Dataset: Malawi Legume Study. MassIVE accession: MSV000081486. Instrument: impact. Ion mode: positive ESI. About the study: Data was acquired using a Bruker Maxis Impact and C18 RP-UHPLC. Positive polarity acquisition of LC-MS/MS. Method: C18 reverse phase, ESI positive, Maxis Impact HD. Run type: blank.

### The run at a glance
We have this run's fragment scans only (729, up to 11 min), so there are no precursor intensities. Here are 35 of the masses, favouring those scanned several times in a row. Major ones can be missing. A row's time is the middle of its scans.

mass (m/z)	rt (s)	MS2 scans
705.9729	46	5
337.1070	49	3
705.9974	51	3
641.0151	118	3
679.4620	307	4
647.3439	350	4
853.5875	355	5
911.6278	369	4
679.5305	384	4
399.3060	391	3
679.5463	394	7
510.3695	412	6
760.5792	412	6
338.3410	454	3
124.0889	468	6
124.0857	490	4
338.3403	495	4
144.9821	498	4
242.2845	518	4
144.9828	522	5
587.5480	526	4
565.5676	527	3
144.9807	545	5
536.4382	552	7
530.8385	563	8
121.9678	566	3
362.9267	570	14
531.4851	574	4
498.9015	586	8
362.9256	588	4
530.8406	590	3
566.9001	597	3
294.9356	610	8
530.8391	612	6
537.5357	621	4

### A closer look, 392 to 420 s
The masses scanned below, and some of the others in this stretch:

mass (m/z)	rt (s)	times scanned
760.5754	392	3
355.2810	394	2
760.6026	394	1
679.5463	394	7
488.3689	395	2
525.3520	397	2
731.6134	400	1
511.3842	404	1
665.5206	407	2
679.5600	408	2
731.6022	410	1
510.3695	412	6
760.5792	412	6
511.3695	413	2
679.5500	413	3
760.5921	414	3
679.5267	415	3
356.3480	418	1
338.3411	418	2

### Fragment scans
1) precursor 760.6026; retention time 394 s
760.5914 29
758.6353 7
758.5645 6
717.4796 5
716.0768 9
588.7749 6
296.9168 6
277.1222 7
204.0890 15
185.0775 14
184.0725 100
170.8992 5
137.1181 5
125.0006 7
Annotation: Tentatively the lipid SM 36:3;O3 (C41H79N2O7P, [M+NH4]+). This scan alone may not settle the call.
Peaks:
  m/z 125.0006 C2H6O4P+
  m/z 760.5914 C41H83N3O7P+ precursor

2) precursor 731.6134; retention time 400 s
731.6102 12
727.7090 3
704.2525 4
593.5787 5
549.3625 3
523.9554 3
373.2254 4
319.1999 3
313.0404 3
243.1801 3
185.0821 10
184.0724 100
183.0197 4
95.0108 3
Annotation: Ion formula probably C41H84N2O6P+. This scan alone may not settle the call.
Peaks:
  m/z 184.0724 C5H15NO4P+
  m/z 731.6102 C41H84N2O6P+ precursor

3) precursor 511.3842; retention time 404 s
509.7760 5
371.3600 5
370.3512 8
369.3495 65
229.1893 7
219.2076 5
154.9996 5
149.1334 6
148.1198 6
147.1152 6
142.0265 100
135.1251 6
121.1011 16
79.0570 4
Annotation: Ion formula probably C30H55O4S+. This scan alone may not settle the call.
Peaks:
  m/z 121.1011 C9H13+
  m/z 149.1334 C11H17+
  m/z 369.3495 C27H45+

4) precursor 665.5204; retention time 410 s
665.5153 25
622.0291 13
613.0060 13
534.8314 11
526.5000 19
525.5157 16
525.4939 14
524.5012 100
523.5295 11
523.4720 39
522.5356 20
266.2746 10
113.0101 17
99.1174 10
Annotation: Precursor loses C2H8NO4P to 524.5012.

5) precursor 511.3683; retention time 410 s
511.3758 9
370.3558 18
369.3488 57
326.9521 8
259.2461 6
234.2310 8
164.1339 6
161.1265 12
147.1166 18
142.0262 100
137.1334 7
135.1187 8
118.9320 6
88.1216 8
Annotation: Not annotated.

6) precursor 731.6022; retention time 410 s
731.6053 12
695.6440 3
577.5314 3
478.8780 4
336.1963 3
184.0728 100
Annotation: Ion formula probably C41H84N2O6P+.
Peaks:
  m/z 184.0728 C5H15NO4P+
  m/z 731.6053 C41H84N2O6P+ precursor

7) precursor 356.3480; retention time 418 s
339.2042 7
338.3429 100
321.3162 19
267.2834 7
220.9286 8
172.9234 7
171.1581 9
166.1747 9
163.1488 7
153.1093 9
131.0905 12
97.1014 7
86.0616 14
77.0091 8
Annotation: No annotation.

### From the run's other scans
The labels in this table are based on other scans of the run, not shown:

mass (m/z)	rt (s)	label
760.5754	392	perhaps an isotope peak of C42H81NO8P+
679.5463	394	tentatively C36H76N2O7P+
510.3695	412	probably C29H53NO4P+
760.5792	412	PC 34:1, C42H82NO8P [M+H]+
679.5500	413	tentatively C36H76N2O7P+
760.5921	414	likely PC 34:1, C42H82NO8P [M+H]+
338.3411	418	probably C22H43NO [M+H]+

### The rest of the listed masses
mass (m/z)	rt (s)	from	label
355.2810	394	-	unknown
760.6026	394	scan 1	tentatively SM 36:3;O3, C41H79N2O7P [M+NH4]+
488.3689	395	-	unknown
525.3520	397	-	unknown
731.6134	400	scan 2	tentatively C41H84N2O6P+
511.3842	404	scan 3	tentatively C30H55O4S+
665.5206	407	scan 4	unknown
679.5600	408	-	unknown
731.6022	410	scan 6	tentatively C41H84N2O6P+
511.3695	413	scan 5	unknown
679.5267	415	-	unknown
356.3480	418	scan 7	unknown